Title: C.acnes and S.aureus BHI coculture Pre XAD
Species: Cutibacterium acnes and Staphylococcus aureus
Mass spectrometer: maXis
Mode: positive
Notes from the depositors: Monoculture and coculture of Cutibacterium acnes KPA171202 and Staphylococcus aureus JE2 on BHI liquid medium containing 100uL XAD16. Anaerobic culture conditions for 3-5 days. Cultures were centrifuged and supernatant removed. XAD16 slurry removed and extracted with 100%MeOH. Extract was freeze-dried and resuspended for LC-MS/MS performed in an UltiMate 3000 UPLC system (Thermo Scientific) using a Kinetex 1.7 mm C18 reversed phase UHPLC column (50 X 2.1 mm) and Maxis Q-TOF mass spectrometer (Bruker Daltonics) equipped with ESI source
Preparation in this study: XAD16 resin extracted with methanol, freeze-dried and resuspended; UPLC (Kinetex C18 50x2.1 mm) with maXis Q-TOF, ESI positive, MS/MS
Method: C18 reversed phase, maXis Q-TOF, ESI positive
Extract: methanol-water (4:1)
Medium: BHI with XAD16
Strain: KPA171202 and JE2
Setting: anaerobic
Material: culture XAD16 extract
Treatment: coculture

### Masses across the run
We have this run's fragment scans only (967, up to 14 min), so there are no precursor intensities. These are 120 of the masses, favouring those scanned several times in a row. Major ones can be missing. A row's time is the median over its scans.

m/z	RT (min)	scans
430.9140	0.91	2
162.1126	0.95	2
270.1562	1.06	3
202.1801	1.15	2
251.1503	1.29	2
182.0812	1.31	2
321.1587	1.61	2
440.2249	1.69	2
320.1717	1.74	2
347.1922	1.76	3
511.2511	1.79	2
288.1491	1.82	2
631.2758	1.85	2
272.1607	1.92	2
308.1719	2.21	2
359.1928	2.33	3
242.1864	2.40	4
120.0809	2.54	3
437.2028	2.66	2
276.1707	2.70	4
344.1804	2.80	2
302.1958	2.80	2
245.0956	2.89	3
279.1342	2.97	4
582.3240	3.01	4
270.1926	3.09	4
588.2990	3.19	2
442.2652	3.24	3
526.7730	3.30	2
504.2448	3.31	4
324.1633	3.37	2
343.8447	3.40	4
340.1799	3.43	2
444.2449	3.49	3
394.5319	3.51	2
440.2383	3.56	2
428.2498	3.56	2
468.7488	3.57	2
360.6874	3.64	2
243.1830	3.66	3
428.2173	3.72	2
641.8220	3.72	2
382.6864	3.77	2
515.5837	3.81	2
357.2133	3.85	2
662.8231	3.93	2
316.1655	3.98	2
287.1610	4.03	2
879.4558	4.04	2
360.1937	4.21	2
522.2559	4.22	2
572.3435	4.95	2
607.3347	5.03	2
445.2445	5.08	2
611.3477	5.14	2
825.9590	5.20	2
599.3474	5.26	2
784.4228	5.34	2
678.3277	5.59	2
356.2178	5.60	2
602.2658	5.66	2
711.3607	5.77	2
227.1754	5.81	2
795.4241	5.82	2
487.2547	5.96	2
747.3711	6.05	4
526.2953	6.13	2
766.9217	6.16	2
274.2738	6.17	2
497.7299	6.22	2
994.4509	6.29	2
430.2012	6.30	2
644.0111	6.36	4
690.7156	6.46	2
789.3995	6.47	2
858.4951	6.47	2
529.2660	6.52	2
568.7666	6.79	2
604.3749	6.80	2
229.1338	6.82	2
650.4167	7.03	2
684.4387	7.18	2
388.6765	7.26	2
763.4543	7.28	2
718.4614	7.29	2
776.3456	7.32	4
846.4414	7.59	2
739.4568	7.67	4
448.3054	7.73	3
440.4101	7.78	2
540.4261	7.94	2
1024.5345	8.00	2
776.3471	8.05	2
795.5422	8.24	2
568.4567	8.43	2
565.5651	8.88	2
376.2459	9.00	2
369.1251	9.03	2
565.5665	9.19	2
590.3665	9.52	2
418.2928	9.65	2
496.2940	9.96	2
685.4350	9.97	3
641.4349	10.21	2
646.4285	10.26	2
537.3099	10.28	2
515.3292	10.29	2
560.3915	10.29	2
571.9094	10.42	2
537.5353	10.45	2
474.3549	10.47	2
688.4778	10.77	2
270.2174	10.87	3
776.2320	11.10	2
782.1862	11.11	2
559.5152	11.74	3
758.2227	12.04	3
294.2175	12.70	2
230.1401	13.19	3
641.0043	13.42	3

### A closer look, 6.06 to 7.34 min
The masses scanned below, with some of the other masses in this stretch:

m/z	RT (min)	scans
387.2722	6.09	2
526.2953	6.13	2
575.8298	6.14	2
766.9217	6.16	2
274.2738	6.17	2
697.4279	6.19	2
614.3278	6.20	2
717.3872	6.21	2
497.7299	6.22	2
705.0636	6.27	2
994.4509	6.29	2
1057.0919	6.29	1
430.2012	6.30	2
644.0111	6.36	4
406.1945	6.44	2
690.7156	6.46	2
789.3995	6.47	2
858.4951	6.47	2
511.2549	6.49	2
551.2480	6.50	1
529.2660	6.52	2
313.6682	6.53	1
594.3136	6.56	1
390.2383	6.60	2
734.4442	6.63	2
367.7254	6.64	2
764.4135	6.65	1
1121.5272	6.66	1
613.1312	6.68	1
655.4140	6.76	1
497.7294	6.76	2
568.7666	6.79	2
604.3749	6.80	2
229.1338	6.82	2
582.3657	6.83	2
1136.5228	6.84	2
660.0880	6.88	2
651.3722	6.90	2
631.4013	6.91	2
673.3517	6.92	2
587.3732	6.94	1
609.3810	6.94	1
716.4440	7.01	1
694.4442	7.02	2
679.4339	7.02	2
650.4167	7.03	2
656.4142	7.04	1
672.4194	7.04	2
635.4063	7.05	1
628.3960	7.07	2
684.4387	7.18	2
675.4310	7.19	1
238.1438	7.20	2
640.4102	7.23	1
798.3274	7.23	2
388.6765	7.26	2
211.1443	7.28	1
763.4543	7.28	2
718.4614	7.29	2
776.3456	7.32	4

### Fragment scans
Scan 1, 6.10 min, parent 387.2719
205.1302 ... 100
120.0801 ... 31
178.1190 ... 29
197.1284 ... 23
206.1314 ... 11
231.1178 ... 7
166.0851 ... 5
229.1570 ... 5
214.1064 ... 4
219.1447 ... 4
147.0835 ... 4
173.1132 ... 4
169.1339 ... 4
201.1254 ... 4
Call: The ion is C20H36N4NaO2+. A better scan would help confirm this.

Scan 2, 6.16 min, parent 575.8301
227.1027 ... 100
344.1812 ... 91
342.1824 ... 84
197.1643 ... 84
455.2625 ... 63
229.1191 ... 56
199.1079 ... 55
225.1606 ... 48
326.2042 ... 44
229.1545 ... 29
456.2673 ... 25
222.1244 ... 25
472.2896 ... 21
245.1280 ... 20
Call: No confident formula. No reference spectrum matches.

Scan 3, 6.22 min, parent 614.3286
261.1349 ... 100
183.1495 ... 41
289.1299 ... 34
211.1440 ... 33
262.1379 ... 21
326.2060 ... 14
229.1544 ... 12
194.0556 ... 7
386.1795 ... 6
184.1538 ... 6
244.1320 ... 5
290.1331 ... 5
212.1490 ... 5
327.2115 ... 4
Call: Best ion formula, uncertain: C30H44N7O7+.
Fragment ions: m/z 386.1795 C14H24N7O6+ | m/z 289.1299 C14H17N4O3+ | m/z 261.1349 C13H17N4O2+ | m/z 229.1544 C11H21N2O3+ | m/z 211.1440 C11H19N2O2+ | m/z 194.0556 C8H8N3O3+ | m/z 183.1495 C10H19N2O+

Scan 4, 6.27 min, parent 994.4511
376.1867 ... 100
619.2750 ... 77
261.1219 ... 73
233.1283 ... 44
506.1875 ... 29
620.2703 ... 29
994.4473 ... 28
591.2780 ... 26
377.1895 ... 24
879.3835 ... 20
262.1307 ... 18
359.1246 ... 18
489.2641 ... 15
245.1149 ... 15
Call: Best ion formula, uncertain: C47H64N9O15+.
Fragment ions: m/z 994.4473 C47H64N9O15+ precursor | m/z 879.3835 C46H53N7O11+• | m/z 376.1867 C19H26N3O5+ | m/z 262.1307 C12H16N5O2+ | m/z 261.1219 C10H13N8O+ | m/z 245.1149 C11H13N6O+ | m/z 233.1283 C13H17N2O2+

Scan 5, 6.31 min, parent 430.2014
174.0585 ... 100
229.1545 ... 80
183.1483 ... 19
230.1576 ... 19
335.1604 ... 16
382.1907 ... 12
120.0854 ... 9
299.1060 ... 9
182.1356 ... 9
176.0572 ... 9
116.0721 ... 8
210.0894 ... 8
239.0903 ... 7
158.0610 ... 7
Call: Best ion formula, uncertain: C19H32N3O6S+. Likely class: Carboxylic acids and derivatives.
Fragment ions: m/z 335.1604 C17H23N2O5+ | m/z 299.1060 C13H19N2O4S+ | m/z 229.1545 C11H21N2O3+ | m/z 174.0585 C7H12NO2S+ | m/z 158.0610 C10H8NO+

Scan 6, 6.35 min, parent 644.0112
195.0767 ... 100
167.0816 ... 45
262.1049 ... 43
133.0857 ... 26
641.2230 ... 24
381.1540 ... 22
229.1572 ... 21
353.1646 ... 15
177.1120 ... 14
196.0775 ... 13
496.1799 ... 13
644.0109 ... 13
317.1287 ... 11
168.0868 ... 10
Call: Small ions: 167.0816 C8H11N2O2+, 133.0857 C6H13O3+. Possible markers: 133.0857 (polyethylene glycol unit). No confident formula. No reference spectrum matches.

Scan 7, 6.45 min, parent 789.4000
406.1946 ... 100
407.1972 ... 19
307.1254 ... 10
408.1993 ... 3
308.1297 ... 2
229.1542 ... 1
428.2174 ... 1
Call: Best ion formula, uncertain: C36H58N6NaO12+.
Fragment ions: m/z 307.1254 C10H19N4O7+

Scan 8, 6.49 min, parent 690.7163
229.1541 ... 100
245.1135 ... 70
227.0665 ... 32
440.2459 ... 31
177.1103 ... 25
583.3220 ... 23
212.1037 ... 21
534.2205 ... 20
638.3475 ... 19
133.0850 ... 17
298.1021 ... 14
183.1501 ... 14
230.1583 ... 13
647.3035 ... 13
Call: No confident formula. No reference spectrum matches.

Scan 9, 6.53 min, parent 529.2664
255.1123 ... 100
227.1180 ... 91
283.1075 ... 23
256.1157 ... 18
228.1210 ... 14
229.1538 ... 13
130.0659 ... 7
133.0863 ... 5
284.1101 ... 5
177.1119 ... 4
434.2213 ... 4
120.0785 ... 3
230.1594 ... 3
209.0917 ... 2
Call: Best ion formula, uncertain: C27H37N4O7+. Another ion of the same compound would help confirm this.
Fragment ions: m/z 283.1075 C16H15N2O3+ | m/z 255.1123 C15H15N2O2+ | m/z 227.1180 C14H15N2O+ | m/z 130.0659 C9H8N+

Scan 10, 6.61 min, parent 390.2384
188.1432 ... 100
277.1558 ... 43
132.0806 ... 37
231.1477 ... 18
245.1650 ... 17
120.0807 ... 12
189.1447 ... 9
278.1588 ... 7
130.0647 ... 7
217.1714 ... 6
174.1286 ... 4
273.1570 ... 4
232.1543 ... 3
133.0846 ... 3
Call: Best ion formula, uncertain: C21H32N3O4+.
Fragment ions: m/z 277.1558 C15H21N2O3+ | m/z 245.1650 C15H21N2O+ | m/z 188.1432 C13H18N+ | m/z 174.1286 C12H16N+ | m/z 132.0806 C9H10N+ | m/z 130.0647 C9H8N+ | m/z 120.0807 C8H10N+

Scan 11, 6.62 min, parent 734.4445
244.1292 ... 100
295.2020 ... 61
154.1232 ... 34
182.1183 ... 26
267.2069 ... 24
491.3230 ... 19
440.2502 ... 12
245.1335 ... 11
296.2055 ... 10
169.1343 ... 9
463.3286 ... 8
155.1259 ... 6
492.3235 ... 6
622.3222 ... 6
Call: C36H60N7O9+; most likely C36H59N7O9 as [M+H]+. No structure assigned.
Fragment ions: m/z 622.3222 C28H44N7O9+ | m/z 440.2502 C20H34N5O6+ | m/z 295.2020 C16H27N2O3+ | m/z 267.2069 C15H27N2O2+ | m/z 244.1292 C10H18N3O4+ | m/z 182.1183 C10H16NO2+ | m/z 169.1343 C9H17N2O+ | m/z 154.1232 C9H16NO+

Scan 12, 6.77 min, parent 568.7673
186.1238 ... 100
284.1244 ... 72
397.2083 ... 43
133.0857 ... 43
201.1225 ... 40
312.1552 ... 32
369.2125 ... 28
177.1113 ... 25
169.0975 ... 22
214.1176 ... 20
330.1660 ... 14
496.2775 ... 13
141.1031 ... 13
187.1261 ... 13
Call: Small ions: 169.0975 C8H13N2O2+, 133.0857 C6H13O3+. Possible markers: 133.0857 (polyethylene glycol unit). No confident formula. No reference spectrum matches.

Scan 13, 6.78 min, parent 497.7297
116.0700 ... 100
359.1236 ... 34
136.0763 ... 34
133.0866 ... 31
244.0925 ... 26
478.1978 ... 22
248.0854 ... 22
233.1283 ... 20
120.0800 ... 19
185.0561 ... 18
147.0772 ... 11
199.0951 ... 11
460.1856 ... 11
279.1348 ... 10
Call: Small ions: 147.0772 C5H11N2O3+, 136.0763 C8H10NO+, 133.0866 C6H13O3+. Possible markers: 136.0763 (tyrosine immonium), 133.0866 (polyethylene glycol unit). No confident formula. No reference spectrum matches.

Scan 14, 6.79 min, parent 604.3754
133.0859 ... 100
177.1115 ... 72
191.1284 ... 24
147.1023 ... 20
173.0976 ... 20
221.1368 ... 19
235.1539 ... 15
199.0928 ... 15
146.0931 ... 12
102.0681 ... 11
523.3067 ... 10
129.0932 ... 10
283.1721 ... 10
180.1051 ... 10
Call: Small ions: 147.1023 C7H15O3+, 133.0859 C6H13O3+. Possible markers: 133.0859 (polyethylene glycol unit). No confident formula. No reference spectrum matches.

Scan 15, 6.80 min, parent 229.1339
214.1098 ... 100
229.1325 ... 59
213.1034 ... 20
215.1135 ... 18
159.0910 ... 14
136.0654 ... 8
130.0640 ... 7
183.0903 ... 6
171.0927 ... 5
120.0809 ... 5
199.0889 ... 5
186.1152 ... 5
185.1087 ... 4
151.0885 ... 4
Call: Best ion formula, uncertain: C14H17N2O+. The call may need more than this one scan.
Fragment ions: m/z 229.1325 C14H17N2O+ precursor | m/z 214.1098 C13H14N2O+• | m/z 213.1034 C13H13N2O+ (loss of CH4) | m/z 171.0927 C11H11N2+ (loss of C3H6O) | m/z 159.0910 C10H11N2+ (loss of C4H6O) | m/z 120.0809 C8H10N+
Candidates for C14H16N2O [M+H]+, with the chance of each: Aureusimine B, CC(C)c1ncc(Cc2ccccc2)[nH]c1=O 50% | other 50%

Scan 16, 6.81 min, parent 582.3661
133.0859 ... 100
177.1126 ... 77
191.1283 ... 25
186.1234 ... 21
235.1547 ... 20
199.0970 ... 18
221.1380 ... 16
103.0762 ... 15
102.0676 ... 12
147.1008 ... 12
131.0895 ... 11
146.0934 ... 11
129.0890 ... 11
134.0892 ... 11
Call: Small ions: 133.0859 C6H13O3+. Possible markers: 133.0859 (polyethylene glycol unit). No confident formula. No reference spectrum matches.

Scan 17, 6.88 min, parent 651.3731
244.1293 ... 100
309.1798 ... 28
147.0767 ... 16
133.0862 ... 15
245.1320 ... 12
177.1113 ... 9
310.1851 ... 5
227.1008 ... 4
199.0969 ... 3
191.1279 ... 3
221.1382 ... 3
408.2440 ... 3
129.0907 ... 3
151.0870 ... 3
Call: Best ion formula, uncertain: C31H51N6O9+. Another ion of the same compound would help confirm this.
Fragment ions: m/z 309.1798 C14H23N5O3+• | m/z 244.1293 C10H18N3O4+ | m/z 147.0767 C5H11N2O3+

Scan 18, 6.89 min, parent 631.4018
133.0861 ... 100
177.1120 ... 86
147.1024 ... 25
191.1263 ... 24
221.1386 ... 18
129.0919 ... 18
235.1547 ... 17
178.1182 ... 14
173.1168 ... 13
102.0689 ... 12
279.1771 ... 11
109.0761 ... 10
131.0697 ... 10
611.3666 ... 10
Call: Small ions: 133.0861 C6H13O3+, 109.0761 C6H9N2+. Possible markers: 133.0861 (polyethylene glycol unit). No confident formula. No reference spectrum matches.

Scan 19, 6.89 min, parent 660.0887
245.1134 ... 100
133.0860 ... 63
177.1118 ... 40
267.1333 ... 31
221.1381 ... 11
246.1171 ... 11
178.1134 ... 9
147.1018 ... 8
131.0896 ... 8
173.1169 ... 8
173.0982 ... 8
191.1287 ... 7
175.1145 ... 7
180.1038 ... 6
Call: Small ions: 147.1018 C7H15O3+, 133.0860 C6H13O3+. Possible markers: 133.0860 (polyethylene glycol unit). No confident formula. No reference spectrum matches.

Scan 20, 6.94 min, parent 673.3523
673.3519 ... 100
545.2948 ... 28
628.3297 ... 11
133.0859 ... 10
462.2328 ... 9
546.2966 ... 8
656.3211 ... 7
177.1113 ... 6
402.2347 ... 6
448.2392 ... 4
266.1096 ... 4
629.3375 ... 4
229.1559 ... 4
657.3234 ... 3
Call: C31H50N6NaO9+; most likely C31H50N6O9 as [M+Na]+. No structure assigned.
Fragment ions: m/z 673.3519 C31H50N6NaO9+ precursor | m/z 462.2328 C20H33N5NaO6+ | m/z 448.2392 C16H35N5NaO8+ | m/z 402.2347 C17H32N5O6+ | m/z 266.1096 C7H16N5O6+

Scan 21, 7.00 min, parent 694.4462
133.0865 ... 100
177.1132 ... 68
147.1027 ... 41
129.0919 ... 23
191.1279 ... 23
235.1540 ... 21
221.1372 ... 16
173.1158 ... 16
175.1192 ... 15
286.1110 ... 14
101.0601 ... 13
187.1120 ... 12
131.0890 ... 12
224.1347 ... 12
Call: Small ions: 133.0865 C6H13O3+, 101.0601 C5H9O2+. Possible markers: 133.0865 (polyethylene glycol unit). No confident formula. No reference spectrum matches.

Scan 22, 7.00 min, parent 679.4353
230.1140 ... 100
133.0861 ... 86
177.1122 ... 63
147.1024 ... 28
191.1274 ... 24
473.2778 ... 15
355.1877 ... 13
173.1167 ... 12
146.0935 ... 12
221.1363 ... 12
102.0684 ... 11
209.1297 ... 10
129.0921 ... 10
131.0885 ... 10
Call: Small ions: 133.0861 C6H13O3+. Possible markers: 133.0861 (polyethylene glycol unit). No confident formula. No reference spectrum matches.

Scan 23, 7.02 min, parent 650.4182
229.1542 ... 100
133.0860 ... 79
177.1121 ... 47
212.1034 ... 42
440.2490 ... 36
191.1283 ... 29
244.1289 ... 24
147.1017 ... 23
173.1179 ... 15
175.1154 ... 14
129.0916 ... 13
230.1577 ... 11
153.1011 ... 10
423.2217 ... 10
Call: Small ions: 173.1179 C9H17O3+, 147.1017 C7H15O3+, 133.0860 C6H13O3+, 129.0916 C7H13O2+. Possible markers: 133.0860 (polyethylene glycol unit). No confident formula. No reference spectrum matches.

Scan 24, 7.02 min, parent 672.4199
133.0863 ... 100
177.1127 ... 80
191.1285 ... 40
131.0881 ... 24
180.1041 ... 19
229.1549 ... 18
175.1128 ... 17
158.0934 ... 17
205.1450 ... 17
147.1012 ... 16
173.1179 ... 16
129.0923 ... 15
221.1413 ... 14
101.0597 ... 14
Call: Small ions: 173.1179 C9H17O3+, 133.0863 C6H13O3+, 101.0597 C5H9O2+. Possible markers: 133.0863 (polyethylene glycol unit). No confident formula. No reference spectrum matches.

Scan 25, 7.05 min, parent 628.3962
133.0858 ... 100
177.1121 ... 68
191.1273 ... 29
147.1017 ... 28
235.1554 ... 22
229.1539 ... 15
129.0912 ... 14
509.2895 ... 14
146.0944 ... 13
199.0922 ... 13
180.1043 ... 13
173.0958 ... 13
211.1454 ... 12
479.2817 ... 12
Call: Small ions: 147.1017 C7H15O3+, 133.0858 C6H13O3+, 129.0912 C7H13O2+. Possible markers: 133.0858 (polyethylene glycol unit). No confident formula. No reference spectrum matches.

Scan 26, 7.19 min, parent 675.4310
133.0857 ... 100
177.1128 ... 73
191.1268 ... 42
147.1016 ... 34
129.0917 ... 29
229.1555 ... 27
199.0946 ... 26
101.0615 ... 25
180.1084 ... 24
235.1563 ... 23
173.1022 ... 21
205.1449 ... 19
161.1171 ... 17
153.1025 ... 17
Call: Small ions: 161.1171 C8H17O3+, 153.1025 C8H13N2O+, 147.1016 C7H15O3+, 133.0857 C6H13O3+, 129.0917 C7H13O2+. Possible markers: 133.0857 (polyethylene glycol unit). No confident formula. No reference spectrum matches.

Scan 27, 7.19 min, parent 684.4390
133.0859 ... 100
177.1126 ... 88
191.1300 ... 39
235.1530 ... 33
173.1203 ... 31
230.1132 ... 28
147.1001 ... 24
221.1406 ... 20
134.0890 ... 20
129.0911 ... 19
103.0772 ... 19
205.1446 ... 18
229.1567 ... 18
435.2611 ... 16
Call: Small ions: 133.0859 C6H13O3+, 129.0911 C7H13O2+. Possible markers: 133.0859 (polyethylene glycol unit). No confident formula. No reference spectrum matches.

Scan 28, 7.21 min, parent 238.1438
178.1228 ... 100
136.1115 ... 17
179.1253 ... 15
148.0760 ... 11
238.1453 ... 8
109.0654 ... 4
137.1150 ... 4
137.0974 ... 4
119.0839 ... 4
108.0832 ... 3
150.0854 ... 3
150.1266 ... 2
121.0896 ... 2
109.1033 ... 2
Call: C13H20NO3+; most likely C13H19NO3 as [M+H]+. No structure assigned.
Fragment ions: m/z 238.1453 C13H20NO3+ precursor | m/z 178.1228 C11H16NO+ (loss of C2H4O2) | m/z 148.0760 C9H10NO+ (loss of C4H10O2) | m/z 136.1115 C9H14N+ | m/z 109.0654 C7H9O+

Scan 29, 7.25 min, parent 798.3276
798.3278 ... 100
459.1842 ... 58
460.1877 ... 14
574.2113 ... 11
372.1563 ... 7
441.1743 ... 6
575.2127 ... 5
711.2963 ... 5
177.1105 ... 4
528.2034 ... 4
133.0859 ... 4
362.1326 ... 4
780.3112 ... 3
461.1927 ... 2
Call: C35H49N7NaO13+; most likely C35H49N7O13 as [M+Na]+. No structure assigned. Another ion of the same compound would help confirm this.
Fragment ions: m/z 798.3278 C35H49N7NaO13+ precursor | m/z 711.2963 C32H44N6NaO11+ (loss of C3H5NO2) | m/z 528.2034 C18H31N7NaO10+ | m/z 362.1326 C15H21N3NaO6+ | m/z 133.0859 C6H13O3+

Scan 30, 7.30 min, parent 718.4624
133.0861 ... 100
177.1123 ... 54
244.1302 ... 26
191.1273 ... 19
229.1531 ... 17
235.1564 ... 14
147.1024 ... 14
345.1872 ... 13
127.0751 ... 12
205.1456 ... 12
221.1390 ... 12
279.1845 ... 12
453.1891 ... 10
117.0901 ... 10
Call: Small ions: 133.0861 C6H13O3+, 127.0751 C7H11O2+. Possible markers: 133.0861 (polyethylene glycol unit). No confident formula. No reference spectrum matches.

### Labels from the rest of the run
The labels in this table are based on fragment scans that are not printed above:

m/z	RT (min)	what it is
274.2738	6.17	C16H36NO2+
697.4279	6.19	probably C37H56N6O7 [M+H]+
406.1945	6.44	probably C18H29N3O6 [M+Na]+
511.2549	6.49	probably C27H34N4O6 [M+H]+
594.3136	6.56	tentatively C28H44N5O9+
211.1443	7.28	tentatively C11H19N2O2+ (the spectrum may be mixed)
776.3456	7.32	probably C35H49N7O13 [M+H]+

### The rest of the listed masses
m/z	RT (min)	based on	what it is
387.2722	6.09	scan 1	probably C20H36N4NaO2+
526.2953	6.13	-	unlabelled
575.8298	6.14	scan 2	unlabelled
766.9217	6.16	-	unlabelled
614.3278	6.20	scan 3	tentatively C30H44N7O7+
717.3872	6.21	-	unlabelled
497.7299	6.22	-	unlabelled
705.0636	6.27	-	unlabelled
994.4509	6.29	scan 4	tentatively C47H64N9O15+
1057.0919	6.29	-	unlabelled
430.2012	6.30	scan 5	tentatively C19H32N3O6S+
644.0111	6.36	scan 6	unlabelled
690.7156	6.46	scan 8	unlabelled
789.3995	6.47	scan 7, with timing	probably [2M+Na]+ of the molecule that gives 406.1945 (C18H29N3O6)
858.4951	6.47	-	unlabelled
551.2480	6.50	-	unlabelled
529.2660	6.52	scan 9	tentatively C27H37N4O7+
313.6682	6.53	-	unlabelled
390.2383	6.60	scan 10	tentatively C21H32N3O4+
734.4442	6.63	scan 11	probably C36H59N7O9 [M+H]+
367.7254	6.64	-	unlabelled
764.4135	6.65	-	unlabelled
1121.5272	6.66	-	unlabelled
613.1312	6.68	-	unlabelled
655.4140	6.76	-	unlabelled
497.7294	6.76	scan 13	unlabelled
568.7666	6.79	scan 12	unlabelled
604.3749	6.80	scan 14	unlabelled
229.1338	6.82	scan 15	tentatively C14H17N2O+
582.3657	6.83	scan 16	unlabelled
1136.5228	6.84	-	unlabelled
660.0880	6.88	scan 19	unlabelled
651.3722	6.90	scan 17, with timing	probably [M+H]+ of the molecule that gives 673.3517 (C31H50N6O9)
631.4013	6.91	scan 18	unlabelled
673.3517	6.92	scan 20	probably C31H50N6O9 [M+Na]+
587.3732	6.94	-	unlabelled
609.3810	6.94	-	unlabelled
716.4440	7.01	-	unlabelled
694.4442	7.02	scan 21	unlabelled
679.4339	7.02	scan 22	unlabelled
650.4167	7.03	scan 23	unlabelled
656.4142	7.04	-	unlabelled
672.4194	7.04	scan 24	unlabelled
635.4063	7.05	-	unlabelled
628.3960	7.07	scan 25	unlabelled
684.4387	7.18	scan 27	unlabelled
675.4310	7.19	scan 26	unlabelled
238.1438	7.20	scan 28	probably C13H19NO3 [M+H]+
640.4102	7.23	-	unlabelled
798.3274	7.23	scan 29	probably C35H49N7O13 [M+Na]+
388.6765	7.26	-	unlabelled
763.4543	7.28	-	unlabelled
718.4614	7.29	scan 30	unlabelled

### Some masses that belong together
- At 6.44 min, 2 masses probably come from one molecule, C18H29N3O6: 406.1945 [M+Na]+ and 789.3995 [2M+Na]+.
- At 6.92 min, 2 masses probably come from one molecule, C31H50N6O9: 673.3517 [M+Na]+ and 651.3722 [M+H]+.